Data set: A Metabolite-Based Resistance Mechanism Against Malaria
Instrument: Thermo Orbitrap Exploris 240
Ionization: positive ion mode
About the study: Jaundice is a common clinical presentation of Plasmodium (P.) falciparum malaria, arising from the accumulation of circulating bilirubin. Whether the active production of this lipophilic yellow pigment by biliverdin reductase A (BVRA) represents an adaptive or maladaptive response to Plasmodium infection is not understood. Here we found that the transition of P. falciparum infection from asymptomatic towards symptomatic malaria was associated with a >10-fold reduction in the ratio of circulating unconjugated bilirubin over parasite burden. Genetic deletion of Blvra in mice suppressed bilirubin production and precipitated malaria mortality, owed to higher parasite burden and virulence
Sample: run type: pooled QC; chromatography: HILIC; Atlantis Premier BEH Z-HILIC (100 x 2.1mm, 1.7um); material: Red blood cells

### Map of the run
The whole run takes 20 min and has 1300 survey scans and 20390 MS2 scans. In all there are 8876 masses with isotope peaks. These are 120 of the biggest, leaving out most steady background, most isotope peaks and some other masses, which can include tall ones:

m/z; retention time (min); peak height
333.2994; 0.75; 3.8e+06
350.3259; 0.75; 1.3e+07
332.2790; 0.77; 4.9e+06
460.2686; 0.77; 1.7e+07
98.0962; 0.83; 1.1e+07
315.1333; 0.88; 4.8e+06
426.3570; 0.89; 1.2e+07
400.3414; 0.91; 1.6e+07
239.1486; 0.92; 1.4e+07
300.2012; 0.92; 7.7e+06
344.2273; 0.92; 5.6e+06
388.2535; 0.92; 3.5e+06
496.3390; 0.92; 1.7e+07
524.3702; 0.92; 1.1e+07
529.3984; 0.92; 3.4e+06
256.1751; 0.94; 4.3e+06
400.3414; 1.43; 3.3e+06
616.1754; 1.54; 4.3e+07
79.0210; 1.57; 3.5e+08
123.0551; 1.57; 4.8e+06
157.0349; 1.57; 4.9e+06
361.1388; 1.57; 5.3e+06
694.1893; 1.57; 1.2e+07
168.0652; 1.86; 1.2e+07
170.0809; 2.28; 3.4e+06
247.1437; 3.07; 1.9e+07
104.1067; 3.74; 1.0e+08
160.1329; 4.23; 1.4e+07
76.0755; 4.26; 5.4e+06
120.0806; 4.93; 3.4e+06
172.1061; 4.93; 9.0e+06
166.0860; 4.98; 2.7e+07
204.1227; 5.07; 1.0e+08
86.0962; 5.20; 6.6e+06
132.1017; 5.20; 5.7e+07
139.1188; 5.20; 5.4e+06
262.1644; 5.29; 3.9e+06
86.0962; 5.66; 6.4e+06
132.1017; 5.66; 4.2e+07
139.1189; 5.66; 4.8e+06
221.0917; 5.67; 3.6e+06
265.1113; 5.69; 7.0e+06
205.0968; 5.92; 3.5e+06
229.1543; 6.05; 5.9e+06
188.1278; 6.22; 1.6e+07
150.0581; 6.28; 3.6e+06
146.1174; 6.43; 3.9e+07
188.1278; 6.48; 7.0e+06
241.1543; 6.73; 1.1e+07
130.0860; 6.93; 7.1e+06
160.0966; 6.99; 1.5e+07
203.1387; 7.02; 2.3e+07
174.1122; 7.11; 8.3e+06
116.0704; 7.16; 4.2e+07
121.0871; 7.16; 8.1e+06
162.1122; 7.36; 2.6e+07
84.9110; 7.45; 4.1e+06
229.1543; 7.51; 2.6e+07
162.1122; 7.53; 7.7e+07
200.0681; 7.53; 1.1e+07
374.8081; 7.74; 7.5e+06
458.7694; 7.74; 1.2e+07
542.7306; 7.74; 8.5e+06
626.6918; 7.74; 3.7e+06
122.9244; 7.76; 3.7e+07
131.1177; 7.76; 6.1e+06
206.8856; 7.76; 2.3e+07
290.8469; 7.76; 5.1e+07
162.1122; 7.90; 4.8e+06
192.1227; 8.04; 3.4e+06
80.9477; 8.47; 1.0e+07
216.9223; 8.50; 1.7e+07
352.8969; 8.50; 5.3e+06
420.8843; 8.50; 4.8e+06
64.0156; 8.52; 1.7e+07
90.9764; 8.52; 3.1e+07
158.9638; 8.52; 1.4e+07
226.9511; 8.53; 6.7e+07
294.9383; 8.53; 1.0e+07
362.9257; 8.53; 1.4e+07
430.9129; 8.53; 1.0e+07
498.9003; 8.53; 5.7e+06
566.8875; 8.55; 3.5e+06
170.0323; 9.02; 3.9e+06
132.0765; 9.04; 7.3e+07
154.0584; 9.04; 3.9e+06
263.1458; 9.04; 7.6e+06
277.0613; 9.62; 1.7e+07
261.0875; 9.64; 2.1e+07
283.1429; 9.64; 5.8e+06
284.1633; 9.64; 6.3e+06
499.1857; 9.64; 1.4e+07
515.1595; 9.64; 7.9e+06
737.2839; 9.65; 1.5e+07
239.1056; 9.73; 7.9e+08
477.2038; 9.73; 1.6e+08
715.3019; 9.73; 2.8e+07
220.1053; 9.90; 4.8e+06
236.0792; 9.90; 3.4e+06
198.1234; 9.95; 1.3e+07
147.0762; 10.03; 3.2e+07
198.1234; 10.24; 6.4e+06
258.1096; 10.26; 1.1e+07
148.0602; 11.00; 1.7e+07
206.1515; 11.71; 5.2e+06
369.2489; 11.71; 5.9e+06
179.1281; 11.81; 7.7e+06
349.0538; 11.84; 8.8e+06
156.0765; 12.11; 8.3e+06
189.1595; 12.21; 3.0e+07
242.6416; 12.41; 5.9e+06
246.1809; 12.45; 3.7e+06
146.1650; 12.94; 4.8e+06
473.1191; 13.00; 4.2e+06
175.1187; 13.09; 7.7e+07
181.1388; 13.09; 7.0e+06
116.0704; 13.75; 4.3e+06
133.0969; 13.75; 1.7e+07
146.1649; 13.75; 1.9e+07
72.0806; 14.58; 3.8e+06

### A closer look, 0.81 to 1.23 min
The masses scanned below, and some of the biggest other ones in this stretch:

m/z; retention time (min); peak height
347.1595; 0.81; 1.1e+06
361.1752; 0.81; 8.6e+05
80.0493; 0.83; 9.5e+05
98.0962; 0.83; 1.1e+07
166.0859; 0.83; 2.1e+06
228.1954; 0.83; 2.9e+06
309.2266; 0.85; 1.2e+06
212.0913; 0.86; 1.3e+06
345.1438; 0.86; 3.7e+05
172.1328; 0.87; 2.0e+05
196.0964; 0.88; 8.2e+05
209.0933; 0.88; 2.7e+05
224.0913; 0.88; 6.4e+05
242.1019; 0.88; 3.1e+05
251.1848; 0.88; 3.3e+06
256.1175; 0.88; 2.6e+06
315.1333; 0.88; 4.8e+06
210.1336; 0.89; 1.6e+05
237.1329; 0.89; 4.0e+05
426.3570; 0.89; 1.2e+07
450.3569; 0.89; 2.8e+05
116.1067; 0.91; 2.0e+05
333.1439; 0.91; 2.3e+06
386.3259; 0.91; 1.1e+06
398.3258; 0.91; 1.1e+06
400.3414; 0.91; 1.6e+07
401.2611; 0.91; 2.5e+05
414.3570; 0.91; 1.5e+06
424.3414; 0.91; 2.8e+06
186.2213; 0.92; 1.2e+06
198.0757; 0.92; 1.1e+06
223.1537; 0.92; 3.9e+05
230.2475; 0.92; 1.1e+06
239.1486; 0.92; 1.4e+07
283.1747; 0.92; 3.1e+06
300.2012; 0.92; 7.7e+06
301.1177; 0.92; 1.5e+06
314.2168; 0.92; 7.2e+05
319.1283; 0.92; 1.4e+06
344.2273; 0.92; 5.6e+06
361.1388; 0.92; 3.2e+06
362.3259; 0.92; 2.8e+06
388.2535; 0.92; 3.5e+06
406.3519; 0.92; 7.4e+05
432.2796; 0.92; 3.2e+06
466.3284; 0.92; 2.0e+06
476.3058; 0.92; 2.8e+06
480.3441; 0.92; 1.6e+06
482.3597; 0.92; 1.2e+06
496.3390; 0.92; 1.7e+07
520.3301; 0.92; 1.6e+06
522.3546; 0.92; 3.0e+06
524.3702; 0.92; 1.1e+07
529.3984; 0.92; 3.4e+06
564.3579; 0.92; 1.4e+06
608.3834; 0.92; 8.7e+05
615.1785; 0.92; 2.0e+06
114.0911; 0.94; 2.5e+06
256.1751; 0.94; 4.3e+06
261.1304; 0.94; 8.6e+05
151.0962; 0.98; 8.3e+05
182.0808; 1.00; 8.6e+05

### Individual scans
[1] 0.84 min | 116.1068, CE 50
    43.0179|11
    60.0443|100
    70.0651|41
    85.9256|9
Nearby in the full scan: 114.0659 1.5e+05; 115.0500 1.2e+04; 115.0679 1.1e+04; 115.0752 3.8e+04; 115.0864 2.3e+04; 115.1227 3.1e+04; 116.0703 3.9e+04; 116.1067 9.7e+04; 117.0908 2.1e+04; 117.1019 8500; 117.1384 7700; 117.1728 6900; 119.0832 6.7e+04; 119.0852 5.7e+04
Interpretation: Ion formula C6H14NO+; adduct and structure open. Estimated probability 1.00.
Annotated peaks:
43.0179 = C2H3O+ (C4H11N lost)
60.0443 = C2H6NO+ (C4H8 lost)
70.0651 = C4H8N+ (C2H6O lost)

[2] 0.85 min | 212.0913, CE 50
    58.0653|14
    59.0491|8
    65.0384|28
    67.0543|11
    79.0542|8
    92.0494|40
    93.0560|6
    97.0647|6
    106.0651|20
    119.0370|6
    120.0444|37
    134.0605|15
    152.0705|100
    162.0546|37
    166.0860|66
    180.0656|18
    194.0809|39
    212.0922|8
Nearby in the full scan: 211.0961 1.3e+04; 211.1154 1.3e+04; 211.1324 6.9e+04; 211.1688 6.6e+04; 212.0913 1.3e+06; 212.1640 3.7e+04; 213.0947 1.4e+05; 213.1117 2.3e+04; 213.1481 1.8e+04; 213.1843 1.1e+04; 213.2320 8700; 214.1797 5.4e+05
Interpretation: Ion formula C10H14NO4+; adduct and structure open. Estimated probability 1.00.
Annotated peaks:
58.0653 = C3H8N+ (C7H6O4 lost)
59.0491 = C3H7O+ (C7H7NO3 lost)
65.0384 = C5H5+ (C5H9NO4 lost)
67.0543 = C5H7+ (C5H7NO4 lost)
79.0542 = C6H7+ (C4H7NO4 lost)
92.0494 = C6H6N+ (C4H8O4 lost)
97.0647 = C6H9O+ (C4H5NO3 lost)
106.0651 = C7H8N+ (C3H6O4 lost)
120.0444 = C7H6NO+ (C3H8O3 lost)
134.0605 = C8H8NO+ (C2H6O3 lost)
152.0705 = C8H10NO2+ (C2H4O2 lost)
162.0546 = C9H8NO2+
166.0860 = C9H12NO2+ (CH2O2 lost)
180.0656 = C9H10NO3+ (CH4O lost)
194.0809 = C10H12NO3+ (H2O lost)
212.0922 = precursor

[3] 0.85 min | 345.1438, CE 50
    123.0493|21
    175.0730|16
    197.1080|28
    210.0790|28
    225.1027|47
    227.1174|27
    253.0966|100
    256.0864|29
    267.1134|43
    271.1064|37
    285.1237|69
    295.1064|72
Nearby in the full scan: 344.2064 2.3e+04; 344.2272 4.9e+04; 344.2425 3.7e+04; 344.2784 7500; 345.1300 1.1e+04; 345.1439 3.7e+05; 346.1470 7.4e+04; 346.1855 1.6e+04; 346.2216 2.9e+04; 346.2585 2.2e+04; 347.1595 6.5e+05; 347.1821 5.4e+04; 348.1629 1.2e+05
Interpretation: Ion C18H21N2O5+, likely [M+H]+ of C18H20N2O5; structure open. Estimated probability 0.97.
Annotated peaks:
197.1080 = C13H13N2+ (C5H8O5 lost)
210.0790 = C13H10N2O+•
225.1027 = C14H13N2O+ (C4H8O4 lost)
227.1174 = C14H15N2O+ (C4H6O4 lost)
253.0966 = C15H13N2O2+ (C3H8O3 lost)
267.1134 = C16H15N2O2+ (C2H6O3 lost)
285.1237 = C16H17N2O3+ (C2H4O2 lost)

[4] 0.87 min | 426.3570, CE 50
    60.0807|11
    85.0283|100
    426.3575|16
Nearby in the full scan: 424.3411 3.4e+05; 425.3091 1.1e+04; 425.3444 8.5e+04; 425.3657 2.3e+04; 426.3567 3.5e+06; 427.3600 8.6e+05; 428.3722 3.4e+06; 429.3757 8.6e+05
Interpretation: Ion formula C25H48NO4+; adduct and structure open. Estimated probability 1.00. Class: Fatty Acyls.
Annotated peaks:
60.0807 = C3H10N+
85.0283 = C4H5O2+
426.3575 = precursor

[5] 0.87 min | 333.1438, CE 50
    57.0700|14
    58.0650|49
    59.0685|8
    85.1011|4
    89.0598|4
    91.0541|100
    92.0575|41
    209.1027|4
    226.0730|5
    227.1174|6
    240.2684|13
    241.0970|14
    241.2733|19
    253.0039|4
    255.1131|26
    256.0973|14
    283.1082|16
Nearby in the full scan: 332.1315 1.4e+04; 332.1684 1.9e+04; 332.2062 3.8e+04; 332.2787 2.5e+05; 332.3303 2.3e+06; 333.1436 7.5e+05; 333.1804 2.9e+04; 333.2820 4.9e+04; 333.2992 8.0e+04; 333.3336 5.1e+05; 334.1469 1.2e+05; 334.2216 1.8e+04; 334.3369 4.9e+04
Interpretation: Ion formula C17H21N2O5+; adduct and structure open. Another ion of the same compound would help confirm this. Estimated probability 0.95.
Annotated peaks:
57.0700 = C4H9+
58.0650 = C3H8N+
91.0541 = C7H7+
227.1174 = C14H15N2O+ (C3H6O4 lost)
241.0970 = C14H13N2O2+ (C3H8O3 lost)
255.1131 = C15H15N2O2+ (C2H6O3 lost)
256.0973 = C15H14NO3+ (C2H7NO2 lost)
283.1082 = C16H15N2O3+

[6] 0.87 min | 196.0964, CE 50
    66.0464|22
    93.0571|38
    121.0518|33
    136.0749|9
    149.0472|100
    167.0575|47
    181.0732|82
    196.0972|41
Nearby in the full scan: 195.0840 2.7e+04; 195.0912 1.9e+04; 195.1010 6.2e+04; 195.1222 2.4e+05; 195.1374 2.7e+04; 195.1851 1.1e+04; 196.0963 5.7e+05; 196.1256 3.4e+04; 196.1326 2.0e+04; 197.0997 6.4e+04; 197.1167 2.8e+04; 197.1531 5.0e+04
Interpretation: Ion C10H14NO3+, likely [M+H]+ of C10H13NO3; structure open. Estimated probability 0.78. Class: Benzene and substituted derivatives.
Annotated peaks:
93.0571 = C6H7N+•
121.0518 = C7H7NO+•
136.0749 = C8H10NO+ (C2H4O2 lost)
149.0472 = C8H7NO2+•
167.0575 = C8H9NO3+•
181.0732 = C9H11NO3+•
196.0972 = precursor
Chance of each structure for C10H13NO3 [M+H]+:
Damascenine, CNc1c(OC)cccc1C(=O)OC 0.22
other 0.78

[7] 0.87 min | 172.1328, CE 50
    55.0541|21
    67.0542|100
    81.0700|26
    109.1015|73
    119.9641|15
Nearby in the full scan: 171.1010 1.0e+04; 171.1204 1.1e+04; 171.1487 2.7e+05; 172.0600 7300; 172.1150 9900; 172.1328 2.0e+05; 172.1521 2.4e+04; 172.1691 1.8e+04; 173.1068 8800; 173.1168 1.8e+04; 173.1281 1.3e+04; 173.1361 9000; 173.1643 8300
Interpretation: Ion formula C9H18NO2+; adduct and structure open. Estimated probability 1.00.
Annotated peaks:
55.0541 = C4H7+ (C5H11NO2 lost)
67.0542 = C5H7+ (C4H11NO2 lost)
81.0700 = C6H9+ (C3H9NO2 lost)
109.1015 = C8H13+ (CH5NO2 lost)

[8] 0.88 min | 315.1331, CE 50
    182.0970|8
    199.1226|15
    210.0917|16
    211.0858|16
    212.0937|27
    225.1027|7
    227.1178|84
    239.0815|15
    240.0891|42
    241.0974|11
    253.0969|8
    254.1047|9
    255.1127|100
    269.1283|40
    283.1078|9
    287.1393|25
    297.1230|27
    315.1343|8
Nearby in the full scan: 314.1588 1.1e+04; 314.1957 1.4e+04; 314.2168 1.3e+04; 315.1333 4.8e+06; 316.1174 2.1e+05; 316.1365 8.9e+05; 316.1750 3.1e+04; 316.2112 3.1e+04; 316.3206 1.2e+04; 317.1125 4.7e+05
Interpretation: Ion formula C17H19N2O4+; adduct and structure open. Estimated probability 1.00.
Annotated peaks:
182.0970 = C13H12N+ (C4H7NO4 lost)
199.1226 = C13H15N2+ (C4H4O4 lost)
210.0917 = C14H12NO+ (C3H7NO3 lost)
211.0858 = C13H11N2O+ (C4H8O3 lost)
212.0937 = C13H12N2O+•
225.1027 = C14H13N2O+ (C3H6O3 lost)
227.1178 = C14H15N2O+ (C3H4O3 lost)
239.0815 = C14H11N2O2+ (C3H8O2 lost)
240.0891 = C14H12N2O2+•
241.0974 = C14H13N2O2+ (C3H6O2 lost)
253.0969 = C15H13N2O2+ (C2H6O2 lost)
255.1127 = C15H15N2O2+ (C2H4O2 lost)
269.1283 = C16H17N2O2+ (CH2O2 lost)
283.1078 = C16H15N2O3+ (CH4O lost)
287.1393 = C16H19N2O3+ (CO lost)
297.1230 = C17H17N2O3+ (H2O lost)
315.1343 = precursor

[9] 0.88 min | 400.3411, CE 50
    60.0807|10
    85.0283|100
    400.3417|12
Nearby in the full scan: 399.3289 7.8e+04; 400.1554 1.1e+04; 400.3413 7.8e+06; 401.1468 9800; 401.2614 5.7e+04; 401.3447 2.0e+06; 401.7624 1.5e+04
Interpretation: Ion formula C23H46NO4+; adduct and structure open. Estimated probability 1.00. Class: Fatty Acyls.
Annotated peaks:
60.0807 = C3H10N+
85.0283 = C4H5O2+
400.3417 = precursor

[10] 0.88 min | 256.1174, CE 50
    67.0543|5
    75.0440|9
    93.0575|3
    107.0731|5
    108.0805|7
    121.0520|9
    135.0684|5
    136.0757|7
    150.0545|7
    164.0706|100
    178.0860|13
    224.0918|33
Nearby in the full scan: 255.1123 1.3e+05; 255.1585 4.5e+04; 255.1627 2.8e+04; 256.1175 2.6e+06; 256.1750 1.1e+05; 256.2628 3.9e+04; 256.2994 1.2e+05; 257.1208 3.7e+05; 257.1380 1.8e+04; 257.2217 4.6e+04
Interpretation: Ion C12H18NO5+, likely [M+H]+ of C12H17NO5; structure open. Estimated probability 0.98.
Annotated peaks:
67.0543 = C5H7+ (C7H11NO5 lost)
75.0440 = C3H7O2+ (C9H11NO3 lost)
108.0805 = C7H10N+ (C5H8O5 lost)
136.0757 = C8H10NO+ (C4H8O4 lost)
150.0545 = C8H8NO2+ (C4H10O3 lost)
164.0706 = C9H10NO2+ (C3H8O3 lost)
178.0860 = C10H12NO2+ (C2H6O3 lost)
224.0918 = C11H14NO4+ (CH4O lost)

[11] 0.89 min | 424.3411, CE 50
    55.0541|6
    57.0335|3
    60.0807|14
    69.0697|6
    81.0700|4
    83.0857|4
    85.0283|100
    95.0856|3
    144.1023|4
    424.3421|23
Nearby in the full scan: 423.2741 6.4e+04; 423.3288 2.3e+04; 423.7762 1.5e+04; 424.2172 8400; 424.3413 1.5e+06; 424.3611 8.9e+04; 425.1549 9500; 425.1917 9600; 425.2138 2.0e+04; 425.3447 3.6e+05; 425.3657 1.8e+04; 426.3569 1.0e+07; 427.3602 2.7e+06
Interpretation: Ion formula C25H46NO4+; adduct and structure open. Estimated probability 1.00. Class: Fatty Acyls.
Annotated peaks:
55.0541 = C4H7+
60.0807 = C3H10N+
69.0697 = C5H9+
85.0283 = C4H5O2+
424.3421 = precursor

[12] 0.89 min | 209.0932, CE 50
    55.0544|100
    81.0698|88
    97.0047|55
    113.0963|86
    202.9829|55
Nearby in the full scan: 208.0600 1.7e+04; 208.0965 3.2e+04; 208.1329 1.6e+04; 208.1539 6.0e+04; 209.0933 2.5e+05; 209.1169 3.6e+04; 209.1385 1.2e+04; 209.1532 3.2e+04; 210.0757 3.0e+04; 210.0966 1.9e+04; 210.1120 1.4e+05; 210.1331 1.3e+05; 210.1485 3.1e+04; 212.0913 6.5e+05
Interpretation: Ion formula probably C10H18KO2+. Another ion of the same compound would help confirm this. Estimated probability 0.81.
Annotated peaks:
55.0544 = C4H7+ (C6H11KO2 lost)
81.0698 = C6H9+ (C4H9KO2 lost)
97.0047 = C3H6KO+ (C7H12O lost)
113.0963 = C7H13O+ (C3H5KO lost)

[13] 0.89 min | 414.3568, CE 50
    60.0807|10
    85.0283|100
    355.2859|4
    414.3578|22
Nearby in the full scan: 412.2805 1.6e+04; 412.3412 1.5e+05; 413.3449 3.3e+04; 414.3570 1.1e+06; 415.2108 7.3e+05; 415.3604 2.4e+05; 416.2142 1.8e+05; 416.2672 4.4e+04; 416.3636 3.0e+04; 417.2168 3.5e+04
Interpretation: Level 3: CAR 17:0 | C24H47NO4 | [M+H]+. The spectrum gives chain length, not branching or attachment site.
Annotated peaks:
60.0807 = C3H10N+
85.0283 = C4H5O2+
414.3578 = precursor

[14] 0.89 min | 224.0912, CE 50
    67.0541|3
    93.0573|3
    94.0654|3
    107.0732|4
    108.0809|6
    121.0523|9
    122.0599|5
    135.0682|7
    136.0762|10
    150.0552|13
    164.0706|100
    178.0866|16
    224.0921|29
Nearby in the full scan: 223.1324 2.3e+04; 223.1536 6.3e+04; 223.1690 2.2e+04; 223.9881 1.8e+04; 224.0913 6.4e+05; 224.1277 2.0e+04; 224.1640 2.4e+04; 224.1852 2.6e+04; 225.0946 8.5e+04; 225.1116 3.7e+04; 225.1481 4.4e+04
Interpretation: Appears at about the same time as scan 10, whose fragments include this mass, so it may be a piece formed before the scan. Going by this scan only: Ion formula C11H14NO4+; adduct and structure open. Estimated probability 0.99.
Annotated peaks:
108.0809 = C7H10N+ (C4H4O4 lost)
122.0599 = C7H8NO+ (C4H6O3 lost)
136.0762 = C8H10NO+ (C3H4O3 lost)
150.0552 = C8H8NO2+ (C3H6O2 lost)
164.0706 = C9H10NO2+ (C2H4O2 lost)
178.0866 = C10H12NO2+ (CH2O2 lost)
224.0921 = precursor

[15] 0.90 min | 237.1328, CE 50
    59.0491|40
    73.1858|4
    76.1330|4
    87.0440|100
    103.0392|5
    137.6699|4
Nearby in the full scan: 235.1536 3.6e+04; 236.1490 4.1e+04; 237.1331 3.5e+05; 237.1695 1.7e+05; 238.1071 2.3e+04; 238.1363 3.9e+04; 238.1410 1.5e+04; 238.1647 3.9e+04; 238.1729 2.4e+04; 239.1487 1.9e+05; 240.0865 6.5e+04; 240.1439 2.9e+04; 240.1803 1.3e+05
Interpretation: Ion C10H21O6+, likely [M+H]+ of C10H20O6; structure open. Estimated probability 1.00.
Annotated peaks:
59.0491 = C3H7O+ (C7H14O5 lost)
87.0440 = C4H7O2+ (C6H14O4 lost)
103.0392 = C4H7O3+ (C6H14O3 lost)

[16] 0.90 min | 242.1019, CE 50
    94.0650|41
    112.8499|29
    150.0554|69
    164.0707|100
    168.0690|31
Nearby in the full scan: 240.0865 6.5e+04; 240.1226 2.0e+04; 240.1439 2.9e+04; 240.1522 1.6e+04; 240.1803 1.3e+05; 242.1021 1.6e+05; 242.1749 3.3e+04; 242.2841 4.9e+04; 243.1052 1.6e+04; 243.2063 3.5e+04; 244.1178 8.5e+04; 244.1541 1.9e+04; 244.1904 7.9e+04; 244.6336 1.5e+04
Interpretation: Ion formula C11H16NO5+; adduct and structure open. Estimated probability 0.96.
Annotated peaks:
94.0650 = C6H8N+ (C5H8O5 lost)
150.0554 = C8H8NO2+ (C3H8O3 lost)
164.0707 = C9H10NO2+ (C2H6O3 lost)
Chance of each structure for C11H15NO5 [M+H]+:
COC(=O)Cc1c(C(=O)OC)ccn1CCO 0.05
CC(=O)OC1CC(=O)C=C(C(C)=O)NC1CO (in silico) 0.05
COC(=O)CC(CC(=O)O)c1c(C)noc1C 0.04
other 0.86

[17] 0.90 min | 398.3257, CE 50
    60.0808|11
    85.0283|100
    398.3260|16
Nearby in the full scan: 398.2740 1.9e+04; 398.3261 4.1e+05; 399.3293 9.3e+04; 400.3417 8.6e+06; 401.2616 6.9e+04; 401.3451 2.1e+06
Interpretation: Ion formula C23H44NO4+; adduct and structure open. Estimated probability 1.00. Class: Fatty Acyls.
Annotated peaks:
60.0808 = C3H10N+
85.0283 = C4H5O2+
398.3260 = precursor

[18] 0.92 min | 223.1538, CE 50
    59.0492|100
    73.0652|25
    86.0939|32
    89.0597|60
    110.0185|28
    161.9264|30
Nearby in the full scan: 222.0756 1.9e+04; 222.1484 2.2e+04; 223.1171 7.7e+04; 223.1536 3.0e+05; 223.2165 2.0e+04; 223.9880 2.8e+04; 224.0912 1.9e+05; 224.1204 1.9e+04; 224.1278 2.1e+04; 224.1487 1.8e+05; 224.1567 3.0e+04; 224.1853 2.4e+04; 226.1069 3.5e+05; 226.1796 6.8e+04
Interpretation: Ion C10H23O5+, likely [M+H]+ of C10H22O5; structure open. Estimated probability 0.98. Class: Organooxygen compounds.
Annotated peaks:
59.0492 = C3H7O+ (C7H16O4 lost)
73.0652 = C4H9O+ (C6H14O4 lost)
89.0597 = C4H9O2+ (C6H14O3 lost)

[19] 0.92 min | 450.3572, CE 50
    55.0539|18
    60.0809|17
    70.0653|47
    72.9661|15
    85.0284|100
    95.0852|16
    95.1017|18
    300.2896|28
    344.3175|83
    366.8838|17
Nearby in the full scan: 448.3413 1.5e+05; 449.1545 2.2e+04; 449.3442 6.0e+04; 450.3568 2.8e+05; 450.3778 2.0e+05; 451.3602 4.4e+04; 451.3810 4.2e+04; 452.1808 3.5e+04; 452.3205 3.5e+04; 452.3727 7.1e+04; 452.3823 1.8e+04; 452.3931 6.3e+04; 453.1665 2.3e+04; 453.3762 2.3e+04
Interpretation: Ion formula C27H48NO4+; adduct and structure open. Estimated probability 1.00. Class: Fatty Acyls.
Annotated peaks:
55.0539 = C4H7+
60.0809 = C3H10N+
70.0653 = C4H8N+
85.0284 = C4H5O2+
95.0852 = C7H11+
300.2896 = C18H38NO2+ (C9H10O2 lost)

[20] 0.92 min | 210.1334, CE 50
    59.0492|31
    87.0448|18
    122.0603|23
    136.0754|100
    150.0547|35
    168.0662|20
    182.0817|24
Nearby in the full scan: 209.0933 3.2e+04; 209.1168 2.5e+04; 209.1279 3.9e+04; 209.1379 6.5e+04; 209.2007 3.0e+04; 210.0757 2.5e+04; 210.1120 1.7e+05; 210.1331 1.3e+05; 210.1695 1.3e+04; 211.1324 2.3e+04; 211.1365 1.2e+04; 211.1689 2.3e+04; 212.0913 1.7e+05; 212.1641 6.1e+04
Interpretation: Ion formula probably C8H20NO5+. The spectrum may be mixed.

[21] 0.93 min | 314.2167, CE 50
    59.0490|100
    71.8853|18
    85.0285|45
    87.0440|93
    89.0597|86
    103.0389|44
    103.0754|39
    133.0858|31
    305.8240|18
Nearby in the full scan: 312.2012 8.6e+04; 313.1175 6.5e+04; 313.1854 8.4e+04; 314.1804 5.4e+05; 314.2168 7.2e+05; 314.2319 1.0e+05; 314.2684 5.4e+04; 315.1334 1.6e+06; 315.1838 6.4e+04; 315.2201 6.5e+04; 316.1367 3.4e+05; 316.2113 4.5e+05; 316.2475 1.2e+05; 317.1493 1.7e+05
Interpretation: Ion C13H32NO7+, likely [M+NH4]+ of C13H28O7; structure open. Estimated probability 0.98. Class: Organooxygen compounds.
Annotated peaks:
59.0490 = C3H7O+
85.0285 = C4H5O2+
87.0440 = C4H7O2+
89.0597 = C4H9O2+
103.0389 = C4H7O3+
103.0754 = C5H11O2+
133.0858 = C6H13O3+
Chance of each structure for C13H28O7 [M+NH4]+:
hexaethylene glycol monomethyl ether, COCCOCCOCCOCCOCCOCCO 0.43
COCCOCCOCCOCCOCC(OC)OC (in silico) 0.05
other 0.52

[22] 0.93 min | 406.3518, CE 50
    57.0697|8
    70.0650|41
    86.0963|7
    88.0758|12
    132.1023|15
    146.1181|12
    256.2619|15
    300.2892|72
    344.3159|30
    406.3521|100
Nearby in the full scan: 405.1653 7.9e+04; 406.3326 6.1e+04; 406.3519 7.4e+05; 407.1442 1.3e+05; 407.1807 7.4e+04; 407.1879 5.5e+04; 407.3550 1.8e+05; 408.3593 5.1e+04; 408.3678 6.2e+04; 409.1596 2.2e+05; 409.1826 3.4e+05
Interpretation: Ion formula C22H48NO5+; adduct and structure open. Estimated probability 0.98. Class: Organonitrogen compounds.
Annotated peaks:
57.0697 = C4H9+
70.0650 = C4H8N+
86.0963 = C5H12N+
88.0758 = C4H10NO+
132.1023 = C6H14NO2+
146.1181 = C7H16NO2+
300.2892 = C18H38NO2+ (C4H10O3 lost)
344.3159 = C20H42NO3+ (C2H6O2 lost)
406.3521 = precursor

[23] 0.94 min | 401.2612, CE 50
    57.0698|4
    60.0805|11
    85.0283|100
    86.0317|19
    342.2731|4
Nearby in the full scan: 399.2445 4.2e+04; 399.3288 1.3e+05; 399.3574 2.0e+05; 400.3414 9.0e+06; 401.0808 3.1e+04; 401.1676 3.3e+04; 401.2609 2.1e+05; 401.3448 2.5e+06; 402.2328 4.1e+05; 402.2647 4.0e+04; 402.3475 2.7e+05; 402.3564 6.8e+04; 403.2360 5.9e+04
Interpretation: By mass alone: 85.0283 C4H5O2+, 60.0805 C3H10N+. Often a marker: 85.0283 (the acylcarnitine marker); isomers are possible. The spectrum may be mixed.

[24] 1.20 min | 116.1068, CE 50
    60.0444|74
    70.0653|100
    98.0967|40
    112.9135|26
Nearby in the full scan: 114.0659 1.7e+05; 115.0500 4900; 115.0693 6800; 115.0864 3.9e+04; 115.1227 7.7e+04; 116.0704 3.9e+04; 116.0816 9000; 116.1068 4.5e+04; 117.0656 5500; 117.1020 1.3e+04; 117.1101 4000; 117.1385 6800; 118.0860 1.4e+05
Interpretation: Ion formula C6H14NO+; adduct and structure open. Estimated probability 1.00.
Annotated peaks:
60.0444 = C2H6NO+ (C4H8 lost)
70.0653 = C4H8N+ (C2H6O lost)
98.0967 = C6H12N+ (H2O lost)

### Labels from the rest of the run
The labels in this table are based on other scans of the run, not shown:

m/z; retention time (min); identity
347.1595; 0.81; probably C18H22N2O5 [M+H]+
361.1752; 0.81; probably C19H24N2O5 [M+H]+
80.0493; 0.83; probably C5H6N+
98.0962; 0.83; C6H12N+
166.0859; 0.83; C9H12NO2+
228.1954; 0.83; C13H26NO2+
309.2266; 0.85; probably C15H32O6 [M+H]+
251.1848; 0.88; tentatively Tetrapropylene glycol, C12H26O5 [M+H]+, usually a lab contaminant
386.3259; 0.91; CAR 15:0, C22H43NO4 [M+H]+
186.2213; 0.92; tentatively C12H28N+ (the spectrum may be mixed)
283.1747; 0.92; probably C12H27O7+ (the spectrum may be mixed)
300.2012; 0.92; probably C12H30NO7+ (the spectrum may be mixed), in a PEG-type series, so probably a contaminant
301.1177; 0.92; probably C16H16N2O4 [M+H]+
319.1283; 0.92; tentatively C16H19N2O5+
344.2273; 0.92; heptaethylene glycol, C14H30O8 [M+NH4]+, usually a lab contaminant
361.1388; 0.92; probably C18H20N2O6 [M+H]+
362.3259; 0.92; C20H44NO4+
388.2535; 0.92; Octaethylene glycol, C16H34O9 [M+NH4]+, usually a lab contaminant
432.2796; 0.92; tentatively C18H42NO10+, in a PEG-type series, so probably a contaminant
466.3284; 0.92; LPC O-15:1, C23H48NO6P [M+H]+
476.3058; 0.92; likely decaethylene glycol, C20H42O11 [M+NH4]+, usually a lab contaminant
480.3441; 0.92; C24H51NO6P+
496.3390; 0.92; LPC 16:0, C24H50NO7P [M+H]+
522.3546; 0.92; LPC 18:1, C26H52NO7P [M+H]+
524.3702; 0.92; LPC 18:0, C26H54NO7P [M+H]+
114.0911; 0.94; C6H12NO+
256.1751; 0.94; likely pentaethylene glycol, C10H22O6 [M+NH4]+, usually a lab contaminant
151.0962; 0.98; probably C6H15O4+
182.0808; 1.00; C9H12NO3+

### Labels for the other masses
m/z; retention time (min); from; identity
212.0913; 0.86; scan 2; C10H14NO4+
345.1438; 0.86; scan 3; probably C18H20N2O5 [M+H]+
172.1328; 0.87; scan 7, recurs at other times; C9H18NO2+ (perhaps background, or a peak's tail)
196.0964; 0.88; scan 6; probably C10H13NO3 [M+H]+
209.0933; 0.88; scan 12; tentatively C10H18KO2+
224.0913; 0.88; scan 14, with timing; C11H14NO4+, probably an in-source fragment of the molecule that gives 256.1175 (C12H17NO5)
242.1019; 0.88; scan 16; C11H16NO5+
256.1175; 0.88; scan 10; probably C12H17NO5 [M+H]+
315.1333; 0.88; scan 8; C17H19N2O4+
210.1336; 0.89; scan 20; tentatively C8H20NO5+ (the spectrum may be mixed)
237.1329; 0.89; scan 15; probably C10H20O6 [M+H]+
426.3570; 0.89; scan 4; C25H48NO4+
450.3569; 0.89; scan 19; C27H48NO4+
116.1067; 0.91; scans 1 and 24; C6H14NO+
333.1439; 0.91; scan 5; probably C17H21N2O5+
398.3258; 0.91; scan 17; C23H44NO4+
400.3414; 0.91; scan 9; C23H46NO4+
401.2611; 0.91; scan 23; unknown
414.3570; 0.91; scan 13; CAR 17:0, C24H47NO4 [M+H]+
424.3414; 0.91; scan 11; C25H46NO4+
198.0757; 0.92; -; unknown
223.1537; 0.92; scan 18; probably C10H22O5 [M+H]+
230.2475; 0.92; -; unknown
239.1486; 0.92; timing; probably [M+H]+ of the molecule that gives 256.1751 (likely pentaethylene glycol), usually a lab contaminant
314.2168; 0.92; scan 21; probably C13H28O7 [M+NH4]+
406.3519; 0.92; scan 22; C22H48NO5+
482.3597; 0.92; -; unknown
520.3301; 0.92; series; likely an ethoxylated polymer, in a series 44.026 Da apart in neutral mass
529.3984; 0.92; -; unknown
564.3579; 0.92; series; likely an ethoxylated polymer, in a series 44.026 Da apart in neutral mass
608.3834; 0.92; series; likely an ethoxylated polymer, in a series 44.026 Da apart in neutral mass
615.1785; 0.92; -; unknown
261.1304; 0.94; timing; probably [M+Na]+ of the molecule that gives 256.1751 (likely pentaethylene glycol), usually a lab contaminant

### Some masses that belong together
- At 0.88 min, 2 masses probably come from one molecule, C12H17NO5: 256.1175 [M+H]+ and 224.0913 fragment.
- At 0.94 min, 3 masses probably come from one molecule, likely pentaethylene glycol (C10H22O6), usually a lab contaminant: 256.1751 [M+NH4]+, 239.1486 [M+H]+ and 261.1304 [M+Na]+.